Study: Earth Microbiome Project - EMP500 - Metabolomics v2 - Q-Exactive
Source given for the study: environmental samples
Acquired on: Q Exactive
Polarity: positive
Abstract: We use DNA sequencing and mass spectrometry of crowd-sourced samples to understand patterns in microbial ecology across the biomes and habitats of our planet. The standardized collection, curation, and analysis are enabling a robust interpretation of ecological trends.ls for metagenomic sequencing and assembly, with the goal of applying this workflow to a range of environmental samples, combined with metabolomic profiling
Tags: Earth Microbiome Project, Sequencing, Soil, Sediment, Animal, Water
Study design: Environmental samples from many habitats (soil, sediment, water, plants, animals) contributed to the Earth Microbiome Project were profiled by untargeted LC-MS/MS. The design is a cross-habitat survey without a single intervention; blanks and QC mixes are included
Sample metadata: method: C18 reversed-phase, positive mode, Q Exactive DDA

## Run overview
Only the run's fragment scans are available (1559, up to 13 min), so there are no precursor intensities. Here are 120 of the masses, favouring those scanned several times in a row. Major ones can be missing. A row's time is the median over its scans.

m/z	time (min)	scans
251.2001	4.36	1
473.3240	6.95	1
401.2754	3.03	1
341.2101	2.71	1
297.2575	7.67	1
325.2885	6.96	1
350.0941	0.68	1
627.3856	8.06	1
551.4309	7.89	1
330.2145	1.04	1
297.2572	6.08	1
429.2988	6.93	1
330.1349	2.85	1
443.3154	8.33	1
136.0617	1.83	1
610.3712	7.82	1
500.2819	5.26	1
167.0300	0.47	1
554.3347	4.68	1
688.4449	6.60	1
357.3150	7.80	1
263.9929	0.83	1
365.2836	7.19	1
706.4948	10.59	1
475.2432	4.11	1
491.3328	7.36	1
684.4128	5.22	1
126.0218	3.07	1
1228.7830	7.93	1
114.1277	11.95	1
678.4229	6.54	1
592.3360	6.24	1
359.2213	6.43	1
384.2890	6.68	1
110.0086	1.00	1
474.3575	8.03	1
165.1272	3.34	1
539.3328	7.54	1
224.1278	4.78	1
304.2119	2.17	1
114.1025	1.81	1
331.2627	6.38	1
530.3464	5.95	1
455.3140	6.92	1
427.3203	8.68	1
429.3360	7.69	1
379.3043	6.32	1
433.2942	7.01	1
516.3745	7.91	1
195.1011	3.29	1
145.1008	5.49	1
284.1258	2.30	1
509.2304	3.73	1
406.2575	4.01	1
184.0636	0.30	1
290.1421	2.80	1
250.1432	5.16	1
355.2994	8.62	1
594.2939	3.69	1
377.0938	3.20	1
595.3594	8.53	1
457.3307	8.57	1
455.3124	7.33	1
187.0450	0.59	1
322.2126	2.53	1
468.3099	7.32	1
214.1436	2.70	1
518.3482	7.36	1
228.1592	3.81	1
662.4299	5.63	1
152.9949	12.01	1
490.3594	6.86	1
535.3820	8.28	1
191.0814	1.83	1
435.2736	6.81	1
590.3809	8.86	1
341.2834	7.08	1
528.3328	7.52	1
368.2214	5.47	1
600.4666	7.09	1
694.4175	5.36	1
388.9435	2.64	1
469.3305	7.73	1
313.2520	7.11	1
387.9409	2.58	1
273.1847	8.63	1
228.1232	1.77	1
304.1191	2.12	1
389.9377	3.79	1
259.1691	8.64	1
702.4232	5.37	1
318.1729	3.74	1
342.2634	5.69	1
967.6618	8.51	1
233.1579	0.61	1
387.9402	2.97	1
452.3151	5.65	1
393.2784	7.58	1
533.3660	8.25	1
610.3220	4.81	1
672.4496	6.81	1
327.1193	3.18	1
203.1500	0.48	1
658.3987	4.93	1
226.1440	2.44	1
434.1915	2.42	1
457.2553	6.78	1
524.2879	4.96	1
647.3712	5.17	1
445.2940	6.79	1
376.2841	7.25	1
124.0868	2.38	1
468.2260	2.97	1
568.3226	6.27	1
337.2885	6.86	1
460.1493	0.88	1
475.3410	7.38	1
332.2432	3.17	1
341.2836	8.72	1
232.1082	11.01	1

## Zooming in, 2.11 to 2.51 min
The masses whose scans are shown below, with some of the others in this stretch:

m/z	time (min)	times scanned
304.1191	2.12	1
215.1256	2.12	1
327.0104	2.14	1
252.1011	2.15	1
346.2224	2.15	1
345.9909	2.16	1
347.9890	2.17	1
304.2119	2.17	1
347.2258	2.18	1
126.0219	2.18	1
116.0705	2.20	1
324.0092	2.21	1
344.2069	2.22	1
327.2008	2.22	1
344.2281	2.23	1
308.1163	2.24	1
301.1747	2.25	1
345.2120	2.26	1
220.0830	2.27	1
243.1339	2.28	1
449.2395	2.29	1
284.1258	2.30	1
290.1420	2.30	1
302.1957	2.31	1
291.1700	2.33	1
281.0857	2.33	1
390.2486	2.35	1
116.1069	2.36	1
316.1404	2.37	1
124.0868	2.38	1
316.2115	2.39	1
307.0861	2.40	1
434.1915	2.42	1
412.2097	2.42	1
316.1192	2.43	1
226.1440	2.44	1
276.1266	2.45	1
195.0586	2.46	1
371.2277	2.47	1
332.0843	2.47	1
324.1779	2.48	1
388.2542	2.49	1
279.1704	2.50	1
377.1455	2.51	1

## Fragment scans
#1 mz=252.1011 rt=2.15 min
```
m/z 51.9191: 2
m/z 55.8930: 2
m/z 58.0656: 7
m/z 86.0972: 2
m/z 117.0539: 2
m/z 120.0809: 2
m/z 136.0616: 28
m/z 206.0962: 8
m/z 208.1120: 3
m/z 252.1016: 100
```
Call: Precursor loses CH2O2 to 206.0962. By mass alone: 136.0616 C5H6N5+, 120.0809 C8H10N+, 117.0539 C5H9O3+, 58.0656 C3H8N+. Possible markers: 136.0616 (protonated adenine). Formula: undetermined. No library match.

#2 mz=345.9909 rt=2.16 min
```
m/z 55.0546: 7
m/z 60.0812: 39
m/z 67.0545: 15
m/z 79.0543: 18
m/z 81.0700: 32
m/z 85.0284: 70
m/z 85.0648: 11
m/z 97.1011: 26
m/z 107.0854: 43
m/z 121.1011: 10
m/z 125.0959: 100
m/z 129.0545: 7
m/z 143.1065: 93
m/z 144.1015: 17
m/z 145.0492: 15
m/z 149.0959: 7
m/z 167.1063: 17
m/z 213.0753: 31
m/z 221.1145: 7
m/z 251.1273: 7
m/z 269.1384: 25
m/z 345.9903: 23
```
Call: The ion is C11H10BrN5NaO2+. Another ion of the same compound would help confirm this.

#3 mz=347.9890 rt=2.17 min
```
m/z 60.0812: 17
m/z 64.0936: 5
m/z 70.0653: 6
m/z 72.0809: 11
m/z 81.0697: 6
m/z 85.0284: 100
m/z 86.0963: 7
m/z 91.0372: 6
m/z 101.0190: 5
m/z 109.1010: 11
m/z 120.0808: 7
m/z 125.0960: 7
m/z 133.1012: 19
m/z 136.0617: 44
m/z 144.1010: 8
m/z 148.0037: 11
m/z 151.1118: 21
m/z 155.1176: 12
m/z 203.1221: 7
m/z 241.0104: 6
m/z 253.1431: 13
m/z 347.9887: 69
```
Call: By mass alone: 136.0617 C5H6N5+, 125.0960 C8H13O+, 120.0808 C8H10N+, 109.1010 C8H13+, 86.0963 C5H12N+, 85.0284 C4H5O2+, 81.0697 C6H9+, 72.0809 C4H10N+, 70.0653 C4H8N+, 60.0812 C3H10N+. Possible markers: 136.0617 (protonated adenine), 85.0284 (the acylcarnitine marker). Formula: undetermined. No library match.

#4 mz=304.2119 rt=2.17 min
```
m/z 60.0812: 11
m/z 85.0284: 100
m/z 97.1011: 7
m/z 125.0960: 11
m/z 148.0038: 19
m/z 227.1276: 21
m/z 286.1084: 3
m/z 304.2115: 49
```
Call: Level 3: CAR 8:0;O | C15H29NO5 | [M+H]+. Only the carbons, unsaturation and extra oxygens of the chain are known.
Peak formulas, by exact mass: 60.0812 = C3H10N+; 85.0284 = C4H5O2+; 97.1011 = C7H13+; 125.0960 = C8H13O+; 227.1276 = C12H19O4+; 304.2115 = C15H30NO5+ (precursor)

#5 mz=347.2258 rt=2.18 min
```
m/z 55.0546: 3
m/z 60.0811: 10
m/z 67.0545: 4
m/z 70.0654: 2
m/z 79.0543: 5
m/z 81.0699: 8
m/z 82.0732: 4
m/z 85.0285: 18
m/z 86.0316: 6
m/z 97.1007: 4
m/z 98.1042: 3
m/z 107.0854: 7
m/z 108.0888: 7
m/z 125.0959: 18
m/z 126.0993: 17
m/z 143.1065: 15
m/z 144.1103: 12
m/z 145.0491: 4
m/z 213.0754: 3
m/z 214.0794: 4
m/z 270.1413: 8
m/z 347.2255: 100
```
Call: C17H32NO6+; most likely C17H31NO6 as [M+H]+. No structure assigned. What was isolated is the M+1 isotope of that ion. Confidence 0.72.

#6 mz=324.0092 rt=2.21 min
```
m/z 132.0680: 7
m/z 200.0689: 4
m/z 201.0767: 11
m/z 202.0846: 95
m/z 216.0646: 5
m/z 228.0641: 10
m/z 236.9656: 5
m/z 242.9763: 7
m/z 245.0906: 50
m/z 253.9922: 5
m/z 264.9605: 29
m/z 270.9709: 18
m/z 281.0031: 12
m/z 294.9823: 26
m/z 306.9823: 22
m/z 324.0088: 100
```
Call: C11H11BrN5O2+; most likely C11H10BrN5O2 as [M+H]+. No structure assigned. Confidence 0.99. Likely class: Pyrroloazepines.
Peak formulas, by exact mass: 201.0767 = C10H9N4O+; 202.0846 = C10H10N4O+•; 228.0641 = C11H8N4O2+•; 236.9656 = C9H6BrN2O+ (C2H5N3O lost); 242.9763 = C8H8BrN2O2+ (C3H3N3 lost); 245.0906 = C11H11N5O2+•; 253.9922 = C9H9BrN3O+ (C2H2N2O lost); 264.9605 = C10H6BrN2O2+ (CH5N3 lost); 281.0031 = C10H10BrN4O+ (HNCO lost); 294.9823 = C10H8BrN4O2+ (CH3N lost); 306.9823 = C11H8BrN4O2+ (NH3 lost); 324.0088 = C11H11BrN5O2+ (precursor)

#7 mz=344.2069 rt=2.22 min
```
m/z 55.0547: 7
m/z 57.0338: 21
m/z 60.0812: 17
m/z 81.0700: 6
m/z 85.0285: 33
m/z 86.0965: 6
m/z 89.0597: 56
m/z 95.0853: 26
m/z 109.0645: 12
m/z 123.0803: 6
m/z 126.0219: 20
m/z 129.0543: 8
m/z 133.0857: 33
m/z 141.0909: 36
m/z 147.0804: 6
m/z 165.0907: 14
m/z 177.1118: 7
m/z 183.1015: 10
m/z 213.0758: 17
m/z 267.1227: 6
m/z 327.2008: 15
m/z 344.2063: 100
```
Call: acylcarnitine; CAR 10:2;O2; C17H29NO6; [M+H]+. The places of the oxygens and of any double bond are not determined.
Peak formulas, by exact mass: 55.0547 = C4H7+; 57.0338 = C3H5O+; 60.0812 = C3H10N+; 81.0700 = C6H9+; 85.0285 = C4H5O2+; 86.0965 = C5H12N+; 89.0597 = C4H9O2+; 95.0853 = C7H11+; 109.0645 = C7H9O+; 123.0803 = C8H11O+; 129.0543 = C6H9O3+; 141.0909 = C8H13O2+; 147.0804 = C10H11O+; 165.0907 = C10H13O2+; 177.1118 = C8H17O4+; 183.1015 = C10H15O3+; 213.0758 = C10H13O5+; 267.1227 = C14H19O5+; 344.2063 = C17H30NO6+ (precursor)

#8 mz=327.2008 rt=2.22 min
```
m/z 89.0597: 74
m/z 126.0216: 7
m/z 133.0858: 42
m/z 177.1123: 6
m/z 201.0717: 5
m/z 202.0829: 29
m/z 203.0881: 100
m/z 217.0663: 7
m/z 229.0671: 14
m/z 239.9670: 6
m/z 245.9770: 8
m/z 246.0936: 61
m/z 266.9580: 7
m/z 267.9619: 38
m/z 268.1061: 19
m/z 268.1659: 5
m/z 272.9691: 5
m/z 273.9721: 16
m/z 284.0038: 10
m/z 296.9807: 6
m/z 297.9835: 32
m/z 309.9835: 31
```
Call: Tentative composition C14H31O8+. Much of the strong signal is not assigned to this ion.

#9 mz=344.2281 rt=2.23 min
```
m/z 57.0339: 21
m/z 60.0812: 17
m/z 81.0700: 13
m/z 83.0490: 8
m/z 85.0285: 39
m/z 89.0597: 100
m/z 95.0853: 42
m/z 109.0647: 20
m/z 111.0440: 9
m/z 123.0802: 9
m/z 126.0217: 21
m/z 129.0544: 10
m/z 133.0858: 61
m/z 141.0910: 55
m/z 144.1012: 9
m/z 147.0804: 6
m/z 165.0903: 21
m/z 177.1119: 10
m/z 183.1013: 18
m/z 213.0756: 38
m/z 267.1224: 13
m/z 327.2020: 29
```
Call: Likely heptaethylene glycol, OCCOCCOCCOCCOCCOCCOCCO (C14H30O8, [M+NH4]+). Confidence 0.82. Likely class: Organooxygen compounds. A better scan would help confirm this.
Peak formulas, by exact mass: 57.0339 = C3H5O+; 81.0700 = C6H9+; 83.0490 = C5H7O+; 85.0285 = C4H5O2+; 89.0597 = C4H9O2+ from *CCOCCO; 95.0853 = C7H11+; 109.0647 = C7H9O+; 111.0440 = C6H7O2+; 123.0802 = C8H11O+; 129.0544 = C6H9O3+; 141.0910 = C8H13O2+; 147.0804 = C10H11O+; 165.0903 = C10H13O2+; 177.1119 = C8H17O4+ from *CCOCCOCCOCCO; 183.1013 = C10H15O3+; 327.2020 = C14H31O8+ (NH3 lost)
Possible structures for C14H30O8 [M+NH4]+ (probability): 82% heptaethylene glycol, OCCOCCOCCOCCOCCOCCOCCO; 18% other

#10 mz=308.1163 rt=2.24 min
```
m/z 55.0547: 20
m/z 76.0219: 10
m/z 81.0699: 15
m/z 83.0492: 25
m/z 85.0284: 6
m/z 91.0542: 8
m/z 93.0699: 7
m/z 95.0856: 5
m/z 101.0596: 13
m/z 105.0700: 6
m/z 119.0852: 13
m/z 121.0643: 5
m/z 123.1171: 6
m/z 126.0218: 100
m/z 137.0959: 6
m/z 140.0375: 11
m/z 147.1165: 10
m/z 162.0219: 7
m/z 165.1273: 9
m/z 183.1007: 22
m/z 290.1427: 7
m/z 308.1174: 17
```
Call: Tentative composition C12H22NO6S+. Confidence 0.56.
Peak formulas, by exact mass: 55.0547 = C4H7+; 76.0219 = C2H6NS+; 81.0699 = C6H9+; 83.0492 = C5H7O+; 85.0284 = C4H5O2+; 91.0542 = C7H7+; 93.0699 = C7H9+; 95.0856 = C7H11+; 101.0596 = C5H9O2+; 105.0700 = C8H9+; 119.0852 = C9H11+; 121.0643 = C8H9O+; 126.0218 = C2H8NO3S+; 137.0959 = C9H13O+; 140.0375 = C3H10NO3S+; 147.1165 = C11H15+; 162.0219 = C5H8NO3S+; 165.1273 = C11H17O+; 183.1007 = C10H15O3+; 308.1174 = C12H22NO6S+ (precursor)

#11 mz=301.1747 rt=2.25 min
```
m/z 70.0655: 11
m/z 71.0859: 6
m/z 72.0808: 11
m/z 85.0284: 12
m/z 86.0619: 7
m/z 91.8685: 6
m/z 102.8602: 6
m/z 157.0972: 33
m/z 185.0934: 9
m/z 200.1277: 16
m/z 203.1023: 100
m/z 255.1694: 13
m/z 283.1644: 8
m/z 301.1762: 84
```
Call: Precursor loses CH2O2 to 255.1694. Formula candidates: C14H25N2O5+ 0.85. If right, neutral C14H24N2O5, [M+H]+. Assuming C14H25N2O5+: fragments: 283.1644 C14H23N2O4+, 255.1694 C13H23N2O3+, 203.1023 C8H15N2O4+, 200.1277 C10H18NO3+, 157.0972 C7H13N2O2+, 85.0284 C4H5O2+, 72.0808 C4H10N+, 71.0859 C5H11+, 70.0655 C4H8N+. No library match.

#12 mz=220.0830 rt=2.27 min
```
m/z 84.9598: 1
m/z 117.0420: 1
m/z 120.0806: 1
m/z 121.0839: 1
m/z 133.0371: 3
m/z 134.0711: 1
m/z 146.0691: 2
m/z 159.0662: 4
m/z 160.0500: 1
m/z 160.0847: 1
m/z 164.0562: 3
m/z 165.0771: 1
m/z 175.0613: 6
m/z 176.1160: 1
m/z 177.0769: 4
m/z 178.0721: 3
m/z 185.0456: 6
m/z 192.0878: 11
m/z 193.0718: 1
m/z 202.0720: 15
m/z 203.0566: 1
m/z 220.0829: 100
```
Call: C9H9N5O2, [M+H]+, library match (level 2). SMILES CCC(=O)c1cnc2[nH]c(N)nc(=O)c2n1 No standard was run, so an isomer is possible.
Peak formulas, by exact mass: 134.0711 = C7H8N3+ (C2H2N2O2 lost); 159.0662 = C8H7N4+ (CH3NO2 lost); 160.0500 = C8H6N3O+ (CH4N2O lost); 164.0562 = C6H6N5O+ from *c1cnc2[nH]c(N)nc(=O)c2n1; 165.0771 = C7H9N4O+ (C2HNO lost); 175.0613 = C8H7N4O+ (CH3NO lost); 177.0769 = C8H9N4O+ (HNCO lost); 178.0721 = C7H8N5O+ (C2H2O lost); 185.0456 = C9H5N4O+ (H2O + NH3 lost); 192.0878 = C8H10N5O+ (CO lost); 193.0718 = C8H9N4O2+ (HCN lost); 202.0720 = C9H8N5O+ (H2O lost); 203.0566 = C9H7N4O2+ (NH3 lost); 220.0829 = C9H10N5O2+ (precursor)

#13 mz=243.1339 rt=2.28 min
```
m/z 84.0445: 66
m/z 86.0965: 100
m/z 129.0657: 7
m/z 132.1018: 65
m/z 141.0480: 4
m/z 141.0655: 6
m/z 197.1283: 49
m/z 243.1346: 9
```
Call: C11H19N2O4+; most likely C11H18N2O4 as [M+H]+. No structure assigned. Confidence 0.83. Likely class: Carboxylic acids and derivatives.
Peak formulas, by exact mass: 84.0445 = C4H6NO+; 86.0965 = C5H12N+; 129.0657 = C5H9N2O2+; 132.1018 = C6H14NO2+; 141.0655 = C6H9N2O2+; 197.1283 = C10H17N2O2+ (CH2O2 lost); 243.1346 = C11H19N2O4+ (precursor)
Possible structures for C11H18N2O4 [M+H]+ (probability): 4% 3-(5-butan-2-yl-3,6-dioxopiperazin-2-yl)propanoic acid, CCC(C)C1NC(=O)C(CCC(=O)O)NC1=O; 4% PyroglutamylIsoleucine, CCC(C)C(NC(=O)C1CCC(=O)N1)C(=O)O; 4% Pyroglutamylleucine, CC(C)CC(NC(=O)C1CCC(=O)N1)C(=O)O; 88% other

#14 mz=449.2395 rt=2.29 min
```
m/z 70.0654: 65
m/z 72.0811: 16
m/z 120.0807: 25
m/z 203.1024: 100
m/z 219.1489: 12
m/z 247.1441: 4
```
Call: C22H33N4O6+; most likely C22H32N4O6 as [M+H]+. No structure assigned. Confidence 0.99. Likely class: Polypeptides.
Peak formulas, by exact mass: 70.0654 = C4H8N+; 72.0811 = C4H10N+; 120.0807 = C8H10N+; 203.1024 = C8H15N2O4+; 219.1489 = C13H19N2O+
Possible structures for C22H32N4O6 [M+H]+ (probability): 21% CC(C)C(N)C(=O)NC(Cc1ccccc1)C(=O)N1CCCC1C(=O)NC(CO)C(=O)O (in silico); 79% other

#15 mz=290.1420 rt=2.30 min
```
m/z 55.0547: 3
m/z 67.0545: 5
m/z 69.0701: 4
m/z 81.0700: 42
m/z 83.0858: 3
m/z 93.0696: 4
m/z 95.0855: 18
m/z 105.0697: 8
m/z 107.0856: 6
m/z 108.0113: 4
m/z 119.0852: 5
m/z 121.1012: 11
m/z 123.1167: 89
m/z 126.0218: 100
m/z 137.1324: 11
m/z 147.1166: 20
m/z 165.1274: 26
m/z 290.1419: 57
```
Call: C13H24NO4S+; most likely C13H23NO4S as [M+H]+. No structure assigned. Confidence 0.86.
Peak formulas, by exact mass: 67.0545 = C5H7+; 81.0700 = C6H9+; 93.0696 = C7H9+; 95.0855 = C7H11+; 105.0697 = C8H9+; 107.0856 = C8H11+; 119.0852 = C9H11+; 126.0218 = C2H8NO3S+; 137.1324 = C10H17+; 147.1166 = C11H15+; 165.1274 = C11H17O+; 290.1419 = C13H24NO4S+ (precursor)
Possible structures for C13H23NO4S [M+H]+ (probability): 17% CC(C)=CCCC(C)=CCC(=O)NCCS(=O)(=O)O (in silico); 83% other

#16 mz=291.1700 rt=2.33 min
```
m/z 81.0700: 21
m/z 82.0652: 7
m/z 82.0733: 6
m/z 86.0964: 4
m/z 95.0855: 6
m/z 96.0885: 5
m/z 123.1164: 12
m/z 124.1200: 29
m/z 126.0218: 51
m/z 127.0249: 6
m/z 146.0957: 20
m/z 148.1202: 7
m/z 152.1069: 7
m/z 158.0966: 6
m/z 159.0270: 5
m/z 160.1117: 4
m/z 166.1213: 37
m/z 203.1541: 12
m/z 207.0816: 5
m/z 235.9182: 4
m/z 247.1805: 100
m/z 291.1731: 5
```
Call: Tentative composition C16H23N2O3+. Confidence 0.61.
Peak formulas, by exact mass: 81.0700 = C6H9+; 82.0652 = C5H8N+; 86.0964 = C5H12N+; 95.0855 = C7H11+; 146.0957 = C10H12N+; 152.1069 = C9H14NO+; 158.0966 = C11H12N+; 160.1117 = C11H14N+; 203.1541 = C13H19N2+ (C3H4O3 lost); 247.1805 = C15H23N2O+ (CO2 lost); 291.1731 = C16H23N2O3+ (precursor)

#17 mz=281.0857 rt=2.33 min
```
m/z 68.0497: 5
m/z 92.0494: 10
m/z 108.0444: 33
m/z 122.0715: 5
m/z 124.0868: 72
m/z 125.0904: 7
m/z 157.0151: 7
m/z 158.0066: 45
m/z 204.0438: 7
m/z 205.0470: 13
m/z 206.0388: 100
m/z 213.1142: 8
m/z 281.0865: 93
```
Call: By mass alone: 124.0868 C6H10N3+, 122.0715 C6H8N3+. Formula: undetermined. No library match.

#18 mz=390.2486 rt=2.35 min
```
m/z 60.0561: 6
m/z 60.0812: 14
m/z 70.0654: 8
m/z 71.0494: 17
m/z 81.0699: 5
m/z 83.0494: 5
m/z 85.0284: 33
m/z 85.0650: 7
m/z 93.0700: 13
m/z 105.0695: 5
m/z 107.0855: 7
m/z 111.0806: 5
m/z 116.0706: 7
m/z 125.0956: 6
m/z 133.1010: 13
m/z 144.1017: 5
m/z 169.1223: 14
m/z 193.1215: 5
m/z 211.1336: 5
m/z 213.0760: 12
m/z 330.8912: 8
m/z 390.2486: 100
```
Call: Probably CAR 12:1;O3, C19H35NO7, as [M+H]+. Confidence 0.72.
Peak formulas, by exact mass: 60.0812 = C3H10N+; 70.0654 = C4H8N+; 71.0494 = C4H7O+; 81.0699 = C6H9+; 83.0494 = C5H7O+; 85.0284 = C4H5O2+; 85.0650 = C5H9O+; 93.0700 = C7H9+; 105.0695 = C8H9+; 107.0855 = C8H11+; 111.0806 = C7H11O+; 116.0706 = C5H10NO2+; 125.0956 = C8H13O+; 144.1017 = C7H14NO2+; 169.1223 = C10H17O2+; 193.1215 = C12H17O2+; 211.1336 = C12H19O3+; 213.0760 = C10H13O5+; 390.2486 = C19H36NO7+ (precursor)

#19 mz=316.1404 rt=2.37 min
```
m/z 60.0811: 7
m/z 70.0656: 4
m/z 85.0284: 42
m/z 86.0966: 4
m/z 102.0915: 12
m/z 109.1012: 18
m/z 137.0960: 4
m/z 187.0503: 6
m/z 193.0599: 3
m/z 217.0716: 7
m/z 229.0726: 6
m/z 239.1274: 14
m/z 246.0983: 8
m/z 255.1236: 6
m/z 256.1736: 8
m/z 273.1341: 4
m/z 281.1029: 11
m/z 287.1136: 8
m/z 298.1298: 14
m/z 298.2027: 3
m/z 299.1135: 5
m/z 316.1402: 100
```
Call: Tentative composition C15H18N5O3+. Confidence 0.76.
Peak formulas, by exact mass: 60.0811 = C3H10N+; 70.0656 = C4H8N+; 85.0284 = C4H5O2+; 86.0966 = C5H12N+; 102.0915 = C5H12NO+; 109.1012 = C8H13+; 137.0960 = C9H13O+; 187.0503 = C10H7N2O2+; 193.0599 = C9H9N2O3+; 217.0716 = C10H9N4O2+ (C5H9NO lost); 229.0726 = C11H9N4O2+ (C4H9NO lost); 246.0983 = C11H12N5O2+ (C4H6O lost); 255.1236 = C14H15N4O+ (CH3NO2 lost); 273.1341 = C14H17N4O2+ (HNCO lost); 281.1029 = C15H13N4O2+ (H2O + NH3 lost); 287.1136 = C14H15N4O3+ (CH3N lost); 298.1298 = C15H16N5O2+ (H2O lost); 299.1135 = C15H15N4O3+ (NH3 lost); 316.1402 = C15H18N5O3+ (precursor)

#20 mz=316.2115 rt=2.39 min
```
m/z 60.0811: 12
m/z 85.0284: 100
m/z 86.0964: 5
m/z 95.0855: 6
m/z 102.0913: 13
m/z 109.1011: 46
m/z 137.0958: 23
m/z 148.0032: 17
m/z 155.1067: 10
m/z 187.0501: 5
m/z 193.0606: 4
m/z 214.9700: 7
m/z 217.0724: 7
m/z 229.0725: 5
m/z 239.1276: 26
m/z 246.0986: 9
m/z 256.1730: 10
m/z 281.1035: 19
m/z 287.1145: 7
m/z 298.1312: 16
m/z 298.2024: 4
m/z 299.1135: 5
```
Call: Fragments are those of a acylcarnitine. Mass fits CAR 9:1;O, C16H29NO5, as [M+H]+. The places of the oxygens and of any double bond are not determined.
Peak formulas, by exact mass: 60.0811 = C3H10N+; 85.0284 = C4H5O2+; 86.0964 = C5H12N+; 95.0855 = C7H11+; 102.0913 = C5H12NO+; 109.1011 = C8H13+; 137.0958 = C9H13O+; 155.1067 = C9H15O2+; 239.1276 = C13H19O4+

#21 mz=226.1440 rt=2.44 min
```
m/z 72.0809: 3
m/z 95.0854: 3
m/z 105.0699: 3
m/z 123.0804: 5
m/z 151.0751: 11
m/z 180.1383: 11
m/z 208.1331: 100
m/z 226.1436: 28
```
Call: C12H20NO3+; most likely C12H19NO3 as [M+H]+. No structure assigned. Confidence 0.90.
Peak formulas, by exact mass: 123.0804 = C8H11O+; 151.0751 = C9H11O2+ (C3H9NO lost); 180.1383 = C11H18NO+ (CH2O2 lost); 208.1331 = C12H18NO2+ (H2O lost); 226.1436 = C12H20NO3+ (precursor)

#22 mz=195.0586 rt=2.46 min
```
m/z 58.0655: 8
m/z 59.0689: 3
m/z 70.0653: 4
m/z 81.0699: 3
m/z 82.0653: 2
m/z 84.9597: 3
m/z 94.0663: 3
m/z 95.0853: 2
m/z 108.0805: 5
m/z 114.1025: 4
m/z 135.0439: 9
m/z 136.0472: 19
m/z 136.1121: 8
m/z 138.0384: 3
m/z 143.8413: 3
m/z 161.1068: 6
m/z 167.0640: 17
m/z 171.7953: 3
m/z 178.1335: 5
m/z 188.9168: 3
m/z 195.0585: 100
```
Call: Tentative composition C9H11N2OS+. Another ion of the same compound would help confirm this.

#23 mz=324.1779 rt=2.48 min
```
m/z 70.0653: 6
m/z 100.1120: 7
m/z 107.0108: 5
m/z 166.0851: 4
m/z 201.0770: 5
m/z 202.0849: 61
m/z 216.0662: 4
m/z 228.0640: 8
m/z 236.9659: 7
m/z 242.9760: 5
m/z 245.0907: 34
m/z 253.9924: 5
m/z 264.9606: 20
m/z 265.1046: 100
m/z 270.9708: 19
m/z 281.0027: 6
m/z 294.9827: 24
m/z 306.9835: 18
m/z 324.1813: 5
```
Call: The ion is C15H27NNaO5+. Another ion of the same compound would help confirm this.

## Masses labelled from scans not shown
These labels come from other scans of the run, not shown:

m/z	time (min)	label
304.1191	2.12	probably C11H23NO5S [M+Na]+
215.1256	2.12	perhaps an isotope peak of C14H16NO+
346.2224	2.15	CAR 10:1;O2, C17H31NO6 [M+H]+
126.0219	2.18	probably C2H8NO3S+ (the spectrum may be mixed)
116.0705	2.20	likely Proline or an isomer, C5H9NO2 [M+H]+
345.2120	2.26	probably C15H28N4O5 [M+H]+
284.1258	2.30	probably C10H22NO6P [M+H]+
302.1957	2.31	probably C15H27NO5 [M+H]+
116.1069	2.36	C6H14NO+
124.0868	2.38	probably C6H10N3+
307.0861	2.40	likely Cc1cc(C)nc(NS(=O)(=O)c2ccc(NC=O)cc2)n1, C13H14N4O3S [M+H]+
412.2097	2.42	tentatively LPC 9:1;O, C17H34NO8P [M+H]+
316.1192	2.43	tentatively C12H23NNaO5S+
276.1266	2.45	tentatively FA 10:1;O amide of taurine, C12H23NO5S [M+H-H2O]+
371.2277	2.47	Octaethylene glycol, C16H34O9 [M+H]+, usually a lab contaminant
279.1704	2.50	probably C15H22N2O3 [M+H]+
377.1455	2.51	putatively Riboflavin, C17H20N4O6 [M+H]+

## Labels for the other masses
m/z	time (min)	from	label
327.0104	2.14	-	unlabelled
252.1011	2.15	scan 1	unlabelled
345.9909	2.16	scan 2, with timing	probably [M+Na]+ of the molecule that gives 324.0092 (C11H10BrN5O2)
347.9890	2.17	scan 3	unlabelled
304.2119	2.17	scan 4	CAR 8:0;O, C15H29NO5 [M+H]+
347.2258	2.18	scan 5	perhaps an isotope peak of C17H32NO6+
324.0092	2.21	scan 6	probably C11H10BrN5O2 [M+H]+
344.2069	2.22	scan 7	CAR 10:2;O2, C17H29NO6 [M+H]+
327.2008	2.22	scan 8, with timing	probably [M+H]+ of the molecule that gives 344.2281 (likely heptaethylene glycol), usually a lab contaminant
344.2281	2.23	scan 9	likely heptaethylene glycol, C14H30O8 [M+NH4]+, usually a lab contaminant
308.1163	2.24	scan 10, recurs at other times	tentatively C12H22NO6S+ (perhaps background, or a peak's tail)
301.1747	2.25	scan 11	unlabelled
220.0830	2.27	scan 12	putatively CCC(=O)c1cnc2[nH]c(N)nc(=O)c2n1, C9H9N5O2 [M+H]+
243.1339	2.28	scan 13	probably C11H18N2O4 [M+H]+
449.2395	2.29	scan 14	probably C22H32N4O6 [M+H]+
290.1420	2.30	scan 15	probably C13H23NO4S [M+H]+
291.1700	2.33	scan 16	tentatively C16H23N2O3+
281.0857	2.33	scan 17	unlabelled
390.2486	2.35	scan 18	likely CAR 12:1;O3, C19H35NO7 [M+H]+
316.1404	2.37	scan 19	tentatively C15H18N5O3+
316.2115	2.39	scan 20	CAR 9:1;O, C16H29NO5 [M+H]+
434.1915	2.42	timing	probably [M+Na]+ of the molecule that gives 412.2097 (tentatively LPC 9:1;O)
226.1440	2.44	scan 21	probably C12H19NO3 [M+H]+
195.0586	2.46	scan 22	tentatively C9H11N2OS+
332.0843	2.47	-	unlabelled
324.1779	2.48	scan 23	probably C15H27NNaO5+
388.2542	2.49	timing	probably [M+NH4]+ of the molecule that gives 371.2277 (Octaethylene glycol), usually a lab contaminant

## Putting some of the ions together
- At 2.21 min, 2 masses probably come from one molecule, C11H10BrN5O2: 324.0092 [M+H]+ and 345.9909 [M+Na]+.
- At 2.23 min, 2 masses probably come from one molecule, likely heptaethylene glycol (C14H30O8), usually a lab contaminant: 344.2281 [M+NH4]+ and 327.2008 [M+H]+.
- At 2.42 min, 2 masses probably come from one molecule, tentatively LPC 9:1;O (C17H34NO8P): 412.2097 [M+H]+ and 434.1915 [M+Na]+.
- At 2.47 min, 2 masses probably come from one molecule, Octaethylene glycol (C16H34O9), usually a lab contaminant: 371.2277 [M+H]+ and 388.2542 [M+NH4]+.